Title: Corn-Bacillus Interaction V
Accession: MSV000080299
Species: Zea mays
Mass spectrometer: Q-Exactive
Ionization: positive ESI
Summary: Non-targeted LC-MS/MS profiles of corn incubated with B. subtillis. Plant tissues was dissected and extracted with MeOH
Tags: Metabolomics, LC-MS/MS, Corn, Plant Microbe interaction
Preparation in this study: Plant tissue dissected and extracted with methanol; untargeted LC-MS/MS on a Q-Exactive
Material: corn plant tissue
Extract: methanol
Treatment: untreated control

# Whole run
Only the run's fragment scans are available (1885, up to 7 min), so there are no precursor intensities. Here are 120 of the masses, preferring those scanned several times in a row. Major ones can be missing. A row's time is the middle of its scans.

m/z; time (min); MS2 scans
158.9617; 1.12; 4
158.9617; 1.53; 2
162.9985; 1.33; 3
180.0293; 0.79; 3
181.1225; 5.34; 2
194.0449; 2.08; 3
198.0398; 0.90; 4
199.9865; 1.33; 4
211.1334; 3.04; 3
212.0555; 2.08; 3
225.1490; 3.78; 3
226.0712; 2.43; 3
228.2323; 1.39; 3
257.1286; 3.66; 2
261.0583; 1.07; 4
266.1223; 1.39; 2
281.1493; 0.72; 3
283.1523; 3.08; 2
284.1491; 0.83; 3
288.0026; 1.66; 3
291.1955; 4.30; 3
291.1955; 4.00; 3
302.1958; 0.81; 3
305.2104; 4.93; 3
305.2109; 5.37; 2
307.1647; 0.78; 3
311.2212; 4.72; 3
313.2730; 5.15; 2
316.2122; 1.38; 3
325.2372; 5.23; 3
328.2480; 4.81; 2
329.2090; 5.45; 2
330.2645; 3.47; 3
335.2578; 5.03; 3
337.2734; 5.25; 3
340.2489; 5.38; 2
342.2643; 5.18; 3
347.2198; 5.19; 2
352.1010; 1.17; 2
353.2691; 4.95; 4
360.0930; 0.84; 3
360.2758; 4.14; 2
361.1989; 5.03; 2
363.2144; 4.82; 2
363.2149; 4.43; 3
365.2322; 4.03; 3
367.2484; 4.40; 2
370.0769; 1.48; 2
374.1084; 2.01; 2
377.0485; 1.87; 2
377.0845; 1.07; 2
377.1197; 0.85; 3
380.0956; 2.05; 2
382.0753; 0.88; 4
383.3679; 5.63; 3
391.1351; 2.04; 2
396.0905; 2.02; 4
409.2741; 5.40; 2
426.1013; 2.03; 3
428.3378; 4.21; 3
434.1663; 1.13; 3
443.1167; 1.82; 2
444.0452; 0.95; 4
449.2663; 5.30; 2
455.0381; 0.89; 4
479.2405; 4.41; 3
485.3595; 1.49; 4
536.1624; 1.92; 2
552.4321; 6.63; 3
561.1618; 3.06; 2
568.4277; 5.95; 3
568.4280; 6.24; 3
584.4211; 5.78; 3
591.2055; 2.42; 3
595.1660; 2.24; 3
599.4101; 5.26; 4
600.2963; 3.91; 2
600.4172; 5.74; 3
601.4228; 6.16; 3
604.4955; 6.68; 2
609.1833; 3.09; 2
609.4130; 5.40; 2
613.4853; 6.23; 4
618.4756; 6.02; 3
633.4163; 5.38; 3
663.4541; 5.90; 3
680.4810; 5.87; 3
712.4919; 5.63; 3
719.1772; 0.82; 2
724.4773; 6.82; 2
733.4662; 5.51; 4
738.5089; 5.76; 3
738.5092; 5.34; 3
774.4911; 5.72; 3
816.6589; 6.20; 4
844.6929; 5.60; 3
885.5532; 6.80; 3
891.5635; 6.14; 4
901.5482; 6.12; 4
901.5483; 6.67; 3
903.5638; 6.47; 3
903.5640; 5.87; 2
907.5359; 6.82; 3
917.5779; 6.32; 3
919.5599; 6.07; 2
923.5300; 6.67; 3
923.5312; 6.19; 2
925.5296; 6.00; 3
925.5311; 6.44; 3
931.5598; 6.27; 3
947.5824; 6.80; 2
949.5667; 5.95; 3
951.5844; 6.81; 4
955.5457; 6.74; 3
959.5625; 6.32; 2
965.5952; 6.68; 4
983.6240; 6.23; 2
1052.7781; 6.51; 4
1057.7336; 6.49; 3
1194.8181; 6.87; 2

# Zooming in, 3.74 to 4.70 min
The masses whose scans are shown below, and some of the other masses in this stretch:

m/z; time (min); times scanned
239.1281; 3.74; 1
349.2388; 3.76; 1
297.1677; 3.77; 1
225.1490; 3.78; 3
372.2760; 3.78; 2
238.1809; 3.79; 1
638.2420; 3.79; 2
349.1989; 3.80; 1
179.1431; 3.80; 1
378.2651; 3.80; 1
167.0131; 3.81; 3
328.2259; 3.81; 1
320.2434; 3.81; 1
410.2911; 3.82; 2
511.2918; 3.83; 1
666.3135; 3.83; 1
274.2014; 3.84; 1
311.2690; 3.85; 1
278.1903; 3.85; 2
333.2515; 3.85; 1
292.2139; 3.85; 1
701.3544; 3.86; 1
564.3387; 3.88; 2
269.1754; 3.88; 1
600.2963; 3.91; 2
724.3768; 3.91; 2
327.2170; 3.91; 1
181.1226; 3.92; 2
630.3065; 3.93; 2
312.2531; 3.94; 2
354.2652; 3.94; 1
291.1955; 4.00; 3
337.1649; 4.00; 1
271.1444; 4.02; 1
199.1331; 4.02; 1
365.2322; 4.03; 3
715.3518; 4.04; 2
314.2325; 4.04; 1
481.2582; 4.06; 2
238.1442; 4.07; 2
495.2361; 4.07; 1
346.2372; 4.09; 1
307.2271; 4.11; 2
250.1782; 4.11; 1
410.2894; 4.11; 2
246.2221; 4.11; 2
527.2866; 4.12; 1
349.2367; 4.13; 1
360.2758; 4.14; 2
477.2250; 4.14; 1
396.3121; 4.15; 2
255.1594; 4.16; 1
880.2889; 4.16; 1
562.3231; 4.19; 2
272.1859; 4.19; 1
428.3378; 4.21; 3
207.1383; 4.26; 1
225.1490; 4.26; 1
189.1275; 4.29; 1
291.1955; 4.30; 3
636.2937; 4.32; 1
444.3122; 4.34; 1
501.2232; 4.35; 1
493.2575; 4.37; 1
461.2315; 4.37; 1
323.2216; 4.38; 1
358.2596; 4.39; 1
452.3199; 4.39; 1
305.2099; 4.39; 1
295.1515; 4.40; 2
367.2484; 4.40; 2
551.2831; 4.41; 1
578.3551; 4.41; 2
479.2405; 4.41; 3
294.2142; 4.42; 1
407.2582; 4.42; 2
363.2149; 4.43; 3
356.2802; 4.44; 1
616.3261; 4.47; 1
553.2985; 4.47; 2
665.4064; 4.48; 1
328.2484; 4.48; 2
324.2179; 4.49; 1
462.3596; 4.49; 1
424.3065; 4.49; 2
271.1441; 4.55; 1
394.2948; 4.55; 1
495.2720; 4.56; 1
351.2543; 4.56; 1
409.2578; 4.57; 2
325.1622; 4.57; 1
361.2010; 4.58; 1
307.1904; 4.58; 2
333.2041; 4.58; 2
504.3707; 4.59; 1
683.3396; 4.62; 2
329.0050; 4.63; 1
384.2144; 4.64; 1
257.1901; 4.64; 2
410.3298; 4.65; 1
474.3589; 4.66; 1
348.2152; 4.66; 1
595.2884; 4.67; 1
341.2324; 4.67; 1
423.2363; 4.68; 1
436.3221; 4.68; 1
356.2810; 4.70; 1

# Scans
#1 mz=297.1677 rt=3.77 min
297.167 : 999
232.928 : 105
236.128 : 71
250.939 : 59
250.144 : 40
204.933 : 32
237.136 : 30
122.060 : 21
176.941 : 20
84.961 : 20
Reads as inorganic or metal-containing ion. This scan alone may not settle the call. Estimated probability 0.78.

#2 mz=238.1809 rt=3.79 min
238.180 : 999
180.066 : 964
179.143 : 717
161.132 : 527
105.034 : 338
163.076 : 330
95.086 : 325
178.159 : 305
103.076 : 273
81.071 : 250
Ion C14H24NO2+, likely [M+H]+ of C14H23NO2; structure open. This scan alone may not settle the call. Estimated probability 0.71.
Peak assignments: 81.071 = C6H9+; 95.086 = C7H11+; 103.076 = C5H11O2+; 105.034 = C7H5O+; 161.132 = C12H17+; 178.159 = C12H20N+; 179.143 = C12H19O+; 238.180 = precursor

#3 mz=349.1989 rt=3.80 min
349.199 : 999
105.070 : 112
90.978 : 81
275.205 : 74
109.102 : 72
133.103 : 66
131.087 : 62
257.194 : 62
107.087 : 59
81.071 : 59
Tentative composition C18H30NaO5+.

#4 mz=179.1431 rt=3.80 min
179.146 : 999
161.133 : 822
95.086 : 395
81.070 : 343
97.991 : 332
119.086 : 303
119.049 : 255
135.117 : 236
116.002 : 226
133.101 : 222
Mass differences fit H2O to 161.133, C2H6O to 133.101. Candidate ion formulas, none certain: C12H19O+ 0.94. Assuming C12H19O+: assigned product ions: 161.133 C12H17+, 135.117 C10H15+, 133.101 C10H13+, 119.086 C9H11+, 95.086 C7H11+, 81.070 C6H9+.

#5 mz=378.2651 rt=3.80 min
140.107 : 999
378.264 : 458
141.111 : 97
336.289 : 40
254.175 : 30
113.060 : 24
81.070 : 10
Composition C22H36NO4+; not identified further. Estimated probability 0.99.
Peak assignments: 140.107 = C8H14NO+; 378.264 = precursor

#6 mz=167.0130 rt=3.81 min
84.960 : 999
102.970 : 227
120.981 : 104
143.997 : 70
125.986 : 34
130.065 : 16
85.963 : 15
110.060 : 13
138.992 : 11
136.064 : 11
Reads as inorganic or metal-containing ion. Estimated probability 0.80.

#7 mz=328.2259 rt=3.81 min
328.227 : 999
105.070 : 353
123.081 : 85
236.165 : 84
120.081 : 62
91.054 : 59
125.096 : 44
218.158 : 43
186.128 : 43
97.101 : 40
Candidate ion formulas, none certain: C21H30NO2+ 0.70. The first would be C21H29NO2 as [M+H]+. Assuming C21H30NO2+: peaks explained: 236.165 C14H22NO2+, 186.128 C13H16N+, 125.096 C8H13O+, 123.081 C8H11O+, 120.081 C8H10N+, 105.070 C8H9+, 97.101 C7H13+, 91.054 C7H7+.

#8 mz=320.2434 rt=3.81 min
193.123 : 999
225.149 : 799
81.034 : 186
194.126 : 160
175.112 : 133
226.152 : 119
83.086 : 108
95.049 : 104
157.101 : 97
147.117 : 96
Tentative composition C16H34NO5+. The call may need more than this one scan. Estimated probability 0.77.
Peak assignments: 81.034 = C5H5O+; 83.086 = C6H11+; 95.049 = C6H7O+; 147.117 = C11H15+; 157.101 = C12H13+; 175.112 = C12H15O+; 225.149 = C13H21O3+

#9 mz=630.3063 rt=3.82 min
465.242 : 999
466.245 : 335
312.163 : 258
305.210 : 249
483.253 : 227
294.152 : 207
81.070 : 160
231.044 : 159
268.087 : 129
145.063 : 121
Small ions: 81.070 C6H9+.

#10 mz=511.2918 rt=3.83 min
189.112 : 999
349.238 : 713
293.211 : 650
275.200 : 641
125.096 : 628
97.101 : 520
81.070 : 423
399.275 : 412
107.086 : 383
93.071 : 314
Mass differences fit C6H10O5 to 349.238. Small ions: 125.096 C8H13O+, 107.086 C8H11+, 97.101 C7H13+, 81.070 C6H9+.

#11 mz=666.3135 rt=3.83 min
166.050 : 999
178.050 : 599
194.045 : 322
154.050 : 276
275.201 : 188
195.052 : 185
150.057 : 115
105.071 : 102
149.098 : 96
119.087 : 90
Small ions: 154.050 C7H8NO3+.

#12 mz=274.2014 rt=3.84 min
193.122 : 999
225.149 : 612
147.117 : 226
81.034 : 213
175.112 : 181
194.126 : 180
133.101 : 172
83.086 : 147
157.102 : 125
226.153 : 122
Ion C14H28NO4+, likely [M+NH4]+ of C14H24O4; structure open. Estimated probability 0.98.
Chance of each structure for C14H24O4 [M+NH4]+: methyl 7-(2-methoxy-5-oxocyclopentyl)heptanoate, COC(=O)CCCCCCC1C(=O)CCC1OC 0.21; dimethyl (E)-dodec-2-enedioate, COC(=O)C=CCCCCCCCCC(=O)OC 0.09; not listed 0.70
Peak assignments: 81.034 = C5H5O+; 83.086 = C6H11+; 133.101 = C10H13+; 147.117 = C11H15+; 157.102 = C12H13+; 175.112 = C12H15O+; 193.122 = C12H17O2+; 225.149 = C13H21O3+

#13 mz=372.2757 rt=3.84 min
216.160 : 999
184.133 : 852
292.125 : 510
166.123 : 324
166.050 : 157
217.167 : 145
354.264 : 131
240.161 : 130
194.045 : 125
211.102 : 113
Tentative composition C20H38NO5+. This scan alone may not settle the call. Estimated probability 0.68.
Peak assignments: 166.050 = C8H8NO3+; 166.123 = C10H16NO+; 184.133 = C10H18NO2+; 216.160 = C11H22NO3+; 240.161 = C13H22NO3+; 354.264 = C20H36NO4+

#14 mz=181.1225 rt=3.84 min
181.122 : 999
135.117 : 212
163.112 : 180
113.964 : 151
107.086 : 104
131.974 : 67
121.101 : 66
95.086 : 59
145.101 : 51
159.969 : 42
Ion C11H17O2+, likely [M+H]+ of C11H16O2; structure open. Estimated probability 0.89.
Peak assignments: 95.086 = C7H11+; 107.086 = C8H11+; 121.101 = C9H13+; 135.117 = C10H15+; 145.101 = C11H13+; 163.112 = C11H15O+; 181.122 = precursor

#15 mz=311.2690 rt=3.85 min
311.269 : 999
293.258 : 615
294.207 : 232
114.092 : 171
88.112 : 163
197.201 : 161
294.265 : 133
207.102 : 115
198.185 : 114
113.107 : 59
Composition C18H35N2O2+; not identified further. This scan alone may not settle the call. Estimated probability 0.93.
Chance of each structure for C18H34N2O2 [M+H]+: 1,8-diazacycloicosane-2,9-dione, O=C1CCCCCCCCCCCNC(=O)CCCCCN1 0.35; not listed 0.65
Peak assignments: 88.112 = C5H14N+; 113.107 = C6H13N2+; 114.092 = C6H12NO+; 197.201 = C12H25N2+; 198.185 = C12H24NO+; 293.258 = C18H33N2O+; 311.269 = precursor

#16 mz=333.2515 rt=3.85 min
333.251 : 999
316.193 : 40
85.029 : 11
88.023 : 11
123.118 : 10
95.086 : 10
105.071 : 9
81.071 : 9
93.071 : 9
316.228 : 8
Composition C18H34N2NaO2+; not identified further. Another ion of the same compound would help confirm this.

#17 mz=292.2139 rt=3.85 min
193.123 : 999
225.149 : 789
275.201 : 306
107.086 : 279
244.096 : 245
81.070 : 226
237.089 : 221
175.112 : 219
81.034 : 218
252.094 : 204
Small ions: 81.070 C6H9+, 81.034 C5H5O+.

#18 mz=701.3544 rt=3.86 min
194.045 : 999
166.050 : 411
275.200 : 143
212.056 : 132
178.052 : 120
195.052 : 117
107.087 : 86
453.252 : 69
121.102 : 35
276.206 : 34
Candidate ion formulas, none certain: C42H48F3N2O4+ 0.83. The first would be C42H47F3N2O4 as [M+H]+. Assuming C42H48F3N2O4+: fragment formulas: 453.252 C28H32F3N2+, 275.200 C18H27O2+, 194.045 C9H8NO4+, 166.050 C8H8NO3+, 107.087 C5H12FO+.

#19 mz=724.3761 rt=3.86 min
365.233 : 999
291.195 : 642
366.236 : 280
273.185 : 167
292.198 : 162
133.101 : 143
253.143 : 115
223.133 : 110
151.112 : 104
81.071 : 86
Ion C33H58NO16+, likely [M+NH4]+ of C33H54O16; structure open. Another ion of the same compound would help confirm this. Estimated probability 0.77.
Peak assignments: 81.071 = C6H9+; 133.101 = C10H13+; 151.112 = C10H15O+; 223.133 = C13H19O3+; 253.143 = C14H21O4+; 273.185 = C18H25O2+; 291.195 = C18H27O3+; 365.233 = C21H33O5+

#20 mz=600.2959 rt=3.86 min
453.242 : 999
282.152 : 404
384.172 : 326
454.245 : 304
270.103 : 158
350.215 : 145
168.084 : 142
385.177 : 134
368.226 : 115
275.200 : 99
Tentative composition C28H46N3O9S+. This scan alone may not settle the call. Estimated probability 0.64.
Peak assignments: 168.084 = C9H14NS+; 270.103 = C18H12N3+; 275.200 = C18H27O2+; 282.152 = C15H24NO2S+; 350.215 = C20H32NO2S+; 368.226 = C20H34NO3S+; 384.172 = C18H28N2O5S+•; 453.242 = C23H37N2O5S+

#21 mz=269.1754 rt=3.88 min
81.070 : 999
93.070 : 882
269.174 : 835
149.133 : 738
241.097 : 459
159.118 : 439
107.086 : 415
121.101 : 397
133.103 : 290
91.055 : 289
Composition C15H25O4+; not identified further. Estimated probability 1.00.
Peak assignments: 81.070 = C6H9+; 91.055 = C7H7+; 93.070 = C7H9+; 107.086 = C8H11+; 121.101 = C9H13+; 149.133 = C11H17+; 159.118 = C12H15+; 269.174 = precursor

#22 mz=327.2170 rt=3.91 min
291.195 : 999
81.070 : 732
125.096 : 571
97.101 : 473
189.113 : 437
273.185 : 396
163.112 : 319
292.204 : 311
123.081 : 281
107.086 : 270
Ion C18H31O5+, likely [M+H]+ of C18H30O5; structure open. Estimated probability 0.76.
Peak assignments: 81.070 = C6H9+; 97.101 = C7H13+; 107.086 = C8H11+; 123.081 = C8H11O+; 125.096 = C8H13O+; 163.112 = C11H15O+; 189.113 = C9H17O4+; 273.185 = C18H25O2+; 291.195 = C18H27O3+; 292.204 = C18H28O3+•

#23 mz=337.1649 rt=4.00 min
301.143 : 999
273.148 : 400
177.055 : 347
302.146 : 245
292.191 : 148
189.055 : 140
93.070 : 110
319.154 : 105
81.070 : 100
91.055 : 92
Ion C18H25O6+, likely [M+H]+ of C18H24O6; structure open. Estimated probability 0.93.
Peak assignments: 81.070 = C6H9+; 91.055 = C7H7+; 93.070 = C7H9+; 177.055 = C10H9O3+; 189.055 = C11H9O3+; 273.148 = C17H21O3+; 301.143 = C18H21O4+; 319.154 = C18H23O5+

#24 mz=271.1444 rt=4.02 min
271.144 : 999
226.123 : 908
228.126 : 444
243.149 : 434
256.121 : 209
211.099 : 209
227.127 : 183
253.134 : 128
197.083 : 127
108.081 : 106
Ion C16H19N2O2+, likely [M+H]+ of C16H18N2O2; structure open. Estimated probability 0.93.
Peak assignments: 108.081 = C7H10N+; 197.083 = C13H11NO+•; 211.099 = C14H13NO+•; 226.123 = C15H16NO+; 228.126 = C14H16N2O+•; 243.149 = C15H19N2O+; 253.134 = C16H17N2O+; 256.121 = C15H16N2O2+•; 271.144 = precursor

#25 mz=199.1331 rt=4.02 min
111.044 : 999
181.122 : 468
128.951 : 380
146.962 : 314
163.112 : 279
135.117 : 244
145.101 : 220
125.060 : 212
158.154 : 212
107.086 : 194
Ion C11H19O3+, likely [M+H]+ of C11H18O3; structure open. Estimated probability 0.98.
Peak assignments: 107.086 = C8H11+; 111.044 = C6H7O2+; 125.060 = C7H9O2+; 135.117 = C10H15+; 145.101 = C11H13+; 163.112 = C11H15O+; 181.122 = C11H17O2+

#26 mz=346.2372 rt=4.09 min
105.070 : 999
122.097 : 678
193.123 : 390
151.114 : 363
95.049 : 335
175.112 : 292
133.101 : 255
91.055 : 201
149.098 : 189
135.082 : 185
Small ions: 133.101 C10H13+, 122.097 C8H12N+, 105.070 C8H9+, 95.049 C6H7O+, 91.055 C7H7+. Candidate ion formulas, none certain: C21H32NO3+ 0.46.

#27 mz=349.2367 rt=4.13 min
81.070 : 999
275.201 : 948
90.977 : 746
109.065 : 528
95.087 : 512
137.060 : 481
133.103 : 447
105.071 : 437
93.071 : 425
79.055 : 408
Composition C21H33O4+; not identified further. This scan alone may not settle the call.

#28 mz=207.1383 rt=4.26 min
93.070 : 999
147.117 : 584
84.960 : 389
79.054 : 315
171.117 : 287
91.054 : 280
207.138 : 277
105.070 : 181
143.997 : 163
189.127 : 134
Composition C13H19O2+; not identified further. Estimated probability 1.00.
Peak assignments: 79.054 = C6H7+; 91.054 = C7H7+; 93.070 = C7H9+; 105.070 = C8H9+; 147.117 = C11H15+; 171.117 = C13H15+; 189.127 = C13H17O+; 207.138 = precursor

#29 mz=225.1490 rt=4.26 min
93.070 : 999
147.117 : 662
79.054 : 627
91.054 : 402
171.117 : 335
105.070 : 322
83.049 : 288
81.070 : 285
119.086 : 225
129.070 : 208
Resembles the [M+H-H2O]+ spectrum of Brassylic acid (O=C(O)CCCCCCCCCCCC(=O)O, m/z 227.1642); the precursor differs by -H2. Ion formula C13H21O3+. The link is tentative.
Peak assignments: 79.054 = C6H7+; 81.070 = C6H9+; 83.049 = C5H7O+; 91.054 = C7H7+; 93.070 = C7H9+; 105.070 = C8H9+; 119.086 = C9H11+; 129.070 = C10H9+; 147.117 = C11H15+; 171.117 = C13H15+

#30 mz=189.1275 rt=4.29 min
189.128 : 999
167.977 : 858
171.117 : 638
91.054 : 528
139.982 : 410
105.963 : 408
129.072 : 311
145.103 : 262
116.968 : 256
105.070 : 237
Composition C13H17O+; not identified further. Some main peaks are unassigned, so the spectrum may be mixed.

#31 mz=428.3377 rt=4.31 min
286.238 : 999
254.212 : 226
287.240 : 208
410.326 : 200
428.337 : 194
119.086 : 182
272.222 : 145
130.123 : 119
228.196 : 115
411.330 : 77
Tentative composition C24H46NO5+. Estimated probability 0.51.
Peak assignments: 119.086 = C9H11+; 130.123 = C7H16NO+; 228.196 = C13H26NO2+; 254.212 = C15H28NO2+; 272.222 = C15H30NO3+; 286.238 = C16H32NO3+; 410.326 = C24H44NO4+; 428.337 = precursor

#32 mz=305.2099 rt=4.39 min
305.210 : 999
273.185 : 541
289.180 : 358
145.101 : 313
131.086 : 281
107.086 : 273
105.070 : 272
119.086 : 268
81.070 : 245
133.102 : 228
Tentative composition C19H29O3+. Estimated probability 0.80.
Peak assignments: 81.070 = C6H9+; 105.070 = C8H9+; 107.086 = C8H11+; 119.086 = C9H11+; 131.086 = C10H11+; 133.102 = C10H13+; 145.101 = C11H13+; 273.185 = C18H25O2+; 289.180 = C18H25O3+; 305.210 = precursor

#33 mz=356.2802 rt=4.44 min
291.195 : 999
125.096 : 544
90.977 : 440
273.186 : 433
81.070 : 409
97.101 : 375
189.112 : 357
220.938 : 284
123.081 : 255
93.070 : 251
Small ions: 125.096 C8H13O+, 123.081 C8H11O+, 97.101 C7H13+, 93.070 C7H9+, 81.070 C6H9+.

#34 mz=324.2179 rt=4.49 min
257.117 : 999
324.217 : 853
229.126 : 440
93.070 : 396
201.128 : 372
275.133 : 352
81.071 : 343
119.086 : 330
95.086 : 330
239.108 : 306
Tentative composition C18H30NO4+. Another ion of the same compound would help confirm this.

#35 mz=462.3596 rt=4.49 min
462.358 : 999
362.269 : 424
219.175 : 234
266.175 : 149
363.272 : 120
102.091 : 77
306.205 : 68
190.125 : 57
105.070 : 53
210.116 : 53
Ion C28H48NO4+, likely [M+H]+ of C28H47NO4; structure open. Estimated probability 0.97.
Chance of each structure for C28H47NO4 [M+H]+: CC(C)(C)c1cc(CCC(=O)OCCN2C(C)(C)CC(O)CC2(C)C)cc(C(C)(C)C)c1O (in silico) 0.18; CC(C)(C)c1cc(CCC(=O)OC2CC(C)(C)N(CCO)C(C)(C)C2)cc(C(C)(C)C)c1O 0.06; CCCCc1cc(CCC(=O)OCCN2C(C)(C)CC(O)CC2(C)C)cc(CCCC)c1O 0.05; not listed 0.71
Peak assignments: 102.091 = C5H12NO+; 105.070 = C8H9+; 219.175 = C15H23O+; 266.175 = C15H24NO3+; 306.205 = C18H28NO3+; 362.269 = C22H36NO3+; 462.358 = precursor

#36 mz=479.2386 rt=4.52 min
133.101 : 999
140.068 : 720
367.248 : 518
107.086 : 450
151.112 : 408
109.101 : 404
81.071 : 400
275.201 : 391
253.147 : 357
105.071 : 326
Small ions: 133.101 C10H13+, 109.101 C8H13+, 107.086 C8H11+.

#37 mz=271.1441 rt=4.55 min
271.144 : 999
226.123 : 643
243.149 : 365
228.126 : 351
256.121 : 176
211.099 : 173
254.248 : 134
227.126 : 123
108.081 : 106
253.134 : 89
Ion C16H19N2O2+, likely [M+H]+ of C16H18N2O2; structure open. Estimated probability 0.91.
Peak assignments: 108.081 = C7H10N+; 211.099 = C14H13NO+•; 226.123 = C15H16NO+; 228.126 = C14H16N2O+•; 243.149 = C15H19N2O+; 253.134 = C16H17N2O+; 256.121 = C15H16N2O2+•; 271.144 = precursor

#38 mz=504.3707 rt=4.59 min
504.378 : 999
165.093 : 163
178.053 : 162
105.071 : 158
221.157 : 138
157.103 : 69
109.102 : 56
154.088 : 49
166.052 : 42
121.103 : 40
Unassigned.

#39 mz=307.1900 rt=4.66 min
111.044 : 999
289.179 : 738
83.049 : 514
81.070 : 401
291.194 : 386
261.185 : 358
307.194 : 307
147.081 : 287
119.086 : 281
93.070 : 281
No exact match. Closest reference: FA 18:2;O3 ([M+H-2H2O]+ 293.2111), shifted by +13.9793 (+O -H2). That gives C18H27O4+. The formula is firmer than the structure.
Peak assignments: 81.070 = C6H9+; 83.049 = C5H7O+; 93.070 = C7H9+; 111.044 = C6H7O2+; 119.086 = C9H11+; 147.081 = C10H11O+; 261.185 = C17H25O2+; 289.179 = C18H25O3+; 307.194 = precursor

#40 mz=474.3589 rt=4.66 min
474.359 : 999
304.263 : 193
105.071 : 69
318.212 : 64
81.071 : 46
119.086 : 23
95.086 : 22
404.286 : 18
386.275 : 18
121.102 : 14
Composition C29H48NO4+; not identified further. Estimated probability 0.94.
Peak assignments: 81.071 = C6H9+; 95.086 = C7H11+; 119.086 = C9H11+; 121.102 = C9H13+; 304.263 = C20H34NO+; 474.359 = precursor

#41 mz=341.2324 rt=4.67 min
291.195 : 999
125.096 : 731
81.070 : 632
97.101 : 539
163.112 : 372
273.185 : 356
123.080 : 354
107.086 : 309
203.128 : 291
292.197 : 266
Composition C19H33O5+; not identified further. Estimated probability 0.95.
Peak assignments: 81.070 = C6H9+; 97.101 = C7H13+; 107.086 = C8H11+; 123.080 = C8H11O+; 125.096 = C8H13O+; 163.112 = C11H15O+; 203.128 = C10H19O4+; 273.185 = C18H25O2+; 291.195 = C18H27O3+

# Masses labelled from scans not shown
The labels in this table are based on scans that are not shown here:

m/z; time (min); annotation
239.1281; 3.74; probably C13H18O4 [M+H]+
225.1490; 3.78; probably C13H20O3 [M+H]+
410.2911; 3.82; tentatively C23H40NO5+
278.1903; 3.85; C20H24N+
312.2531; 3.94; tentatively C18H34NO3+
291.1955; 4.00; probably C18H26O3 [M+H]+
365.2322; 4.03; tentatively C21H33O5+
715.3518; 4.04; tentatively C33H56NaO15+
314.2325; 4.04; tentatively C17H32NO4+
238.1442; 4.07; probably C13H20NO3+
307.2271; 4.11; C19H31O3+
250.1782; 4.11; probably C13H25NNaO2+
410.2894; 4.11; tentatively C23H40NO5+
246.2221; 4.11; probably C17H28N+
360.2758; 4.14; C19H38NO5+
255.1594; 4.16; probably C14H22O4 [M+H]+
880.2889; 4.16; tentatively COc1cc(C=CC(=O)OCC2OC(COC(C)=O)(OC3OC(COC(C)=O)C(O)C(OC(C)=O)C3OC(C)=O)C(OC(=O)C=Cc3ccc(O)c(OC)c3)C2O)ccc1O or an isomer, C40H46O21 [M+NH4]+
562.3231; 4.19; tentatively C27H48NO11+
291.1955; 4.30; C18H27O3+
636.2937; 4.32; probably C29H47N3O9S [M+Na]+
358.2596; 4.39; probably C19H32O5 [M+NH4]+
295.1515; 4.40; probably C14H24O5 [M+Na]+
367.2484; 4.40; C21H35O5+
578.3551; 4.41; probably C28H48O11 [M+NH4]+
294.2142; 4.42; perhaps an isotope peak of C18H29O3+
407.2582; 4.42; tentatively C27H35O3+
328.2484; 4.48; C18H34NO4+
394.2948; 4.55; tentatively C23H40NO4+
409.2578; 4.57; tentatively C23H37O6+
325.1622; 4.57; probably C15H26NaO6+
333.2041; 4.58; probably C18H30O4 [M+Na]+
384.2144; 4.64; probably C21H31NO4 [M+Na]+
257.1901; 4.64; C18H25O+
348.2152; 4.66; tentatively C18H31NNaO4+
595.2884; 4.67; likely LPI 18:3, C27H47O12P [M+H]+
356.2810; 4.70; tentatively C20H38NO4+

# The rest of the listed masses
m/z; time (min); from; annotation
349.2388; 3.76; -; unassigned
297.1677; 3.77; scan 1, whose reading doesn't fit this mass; unassigned
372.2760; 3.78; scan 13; tentatively C20H38NO5+
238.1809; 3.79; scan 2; probably C14H23NO2 [M+H]+
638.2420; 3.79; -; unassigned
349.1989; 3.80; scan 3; tentatively C18H30NaO5+
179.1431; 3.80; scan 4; unassigned
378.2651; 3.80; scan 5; C22H36NO4+
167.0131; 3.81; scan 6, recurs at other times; probably an inorganic or metal-containing ion (perhaps background, or a peak's tail)
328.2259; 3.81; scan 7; unassigned
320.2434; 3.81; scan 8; tentatively C16H34NO5+
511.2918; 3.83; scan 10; unassigned
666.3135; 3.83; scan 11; unassigned
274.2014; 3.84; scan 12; probably C14H24O4 [M+NH4]+
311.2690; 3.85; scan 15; probably C18H35N2O2+
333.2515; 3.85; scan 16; probably C18H34N2NaO2+
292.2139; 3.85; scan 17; unassigned
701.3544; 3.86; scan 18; unassigned
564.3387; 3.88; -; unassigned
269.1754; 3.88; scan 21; C15H25O4+
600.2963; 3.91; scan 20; tentatively C28H46N3O9S+
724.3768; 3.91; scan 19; probably C33H54O16 [M+NH4]+
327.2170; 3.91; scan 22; probably C18H30O5 [M+H]+
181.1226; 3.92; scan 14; probably C11H16O2 [M+H]+
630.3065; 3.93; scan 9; unassigned
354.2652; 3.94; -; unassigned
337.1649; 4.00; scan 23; probably C18H24O6 [M+H]+
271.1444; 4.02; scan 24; probably C16H18N2O2 [M+H]+
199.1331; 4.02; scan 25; probably C11H18O3 [M+H]+
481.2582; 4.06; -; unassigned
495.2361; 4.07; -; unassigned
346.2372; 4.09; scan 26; unassigned
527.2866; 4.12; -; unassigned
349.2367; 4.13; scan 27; probably C21H33O4+
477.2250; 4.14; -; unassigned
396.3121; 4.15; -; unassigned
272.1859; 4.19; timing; probably [M+NH4]+ of the molecule that gives 255.1594 (C14H22O4)
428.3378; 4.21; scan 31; tentatively C24H46NO5+
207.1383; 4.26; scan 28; C13H19O2+
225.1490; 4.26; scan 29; C13H21O3+
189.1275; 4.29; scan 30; probably C13H17O+ (the spectrum may be mixed)
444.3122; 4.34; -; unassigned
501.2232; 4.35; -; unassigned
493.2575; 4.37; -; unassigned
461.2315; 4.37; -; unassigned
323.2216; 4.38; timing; probably [M+H-H2O]+ of the molecule that gives 358.2596 (C19H32O5)
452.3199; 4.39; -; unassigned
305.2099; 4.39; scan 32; tentatively C19H29O3+
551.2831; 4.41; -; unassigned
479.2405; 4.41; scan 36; unassigned
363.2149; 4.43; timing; probably [M+Na]+ of the molecule that gives 358.2596 (C19H32O5)
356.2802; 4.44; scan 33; unassigned
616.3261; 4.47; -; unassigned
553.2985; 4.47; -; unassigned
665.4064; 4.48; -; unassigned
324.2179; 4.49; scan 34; tentatively C18H30NO4+
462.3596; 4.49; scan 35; probably C28H47NO4 [M+H]+
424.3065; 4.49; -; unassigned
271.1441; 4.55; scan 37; probably C16H18N2O2 [M+H]+
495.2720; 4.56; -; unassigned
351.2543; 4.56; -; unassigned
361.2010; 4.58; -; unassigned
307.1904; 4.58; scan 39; C18H27O4+
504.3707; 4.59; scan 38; unassigned
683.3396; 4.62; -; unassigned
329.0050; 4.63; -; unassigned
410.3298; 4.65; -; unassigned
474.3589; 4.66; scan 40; C29H48NO4+
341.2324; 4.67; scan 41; C19H33O5+
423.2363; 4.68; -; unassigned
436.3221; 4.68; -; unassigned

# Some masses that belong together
- At 4.16 min, 2 masses probably come from one molecule, C14H22O4: 255.1594 [M+H]+ and 272.1859 [M+NH4]+.
- At 4.39 min, 3 masses probably come from one molecule, C19H32O5: 358.2596 [M+NH4]+, 363.2149 [M+Na]+ and 323.2216 [M+H-H2O]+.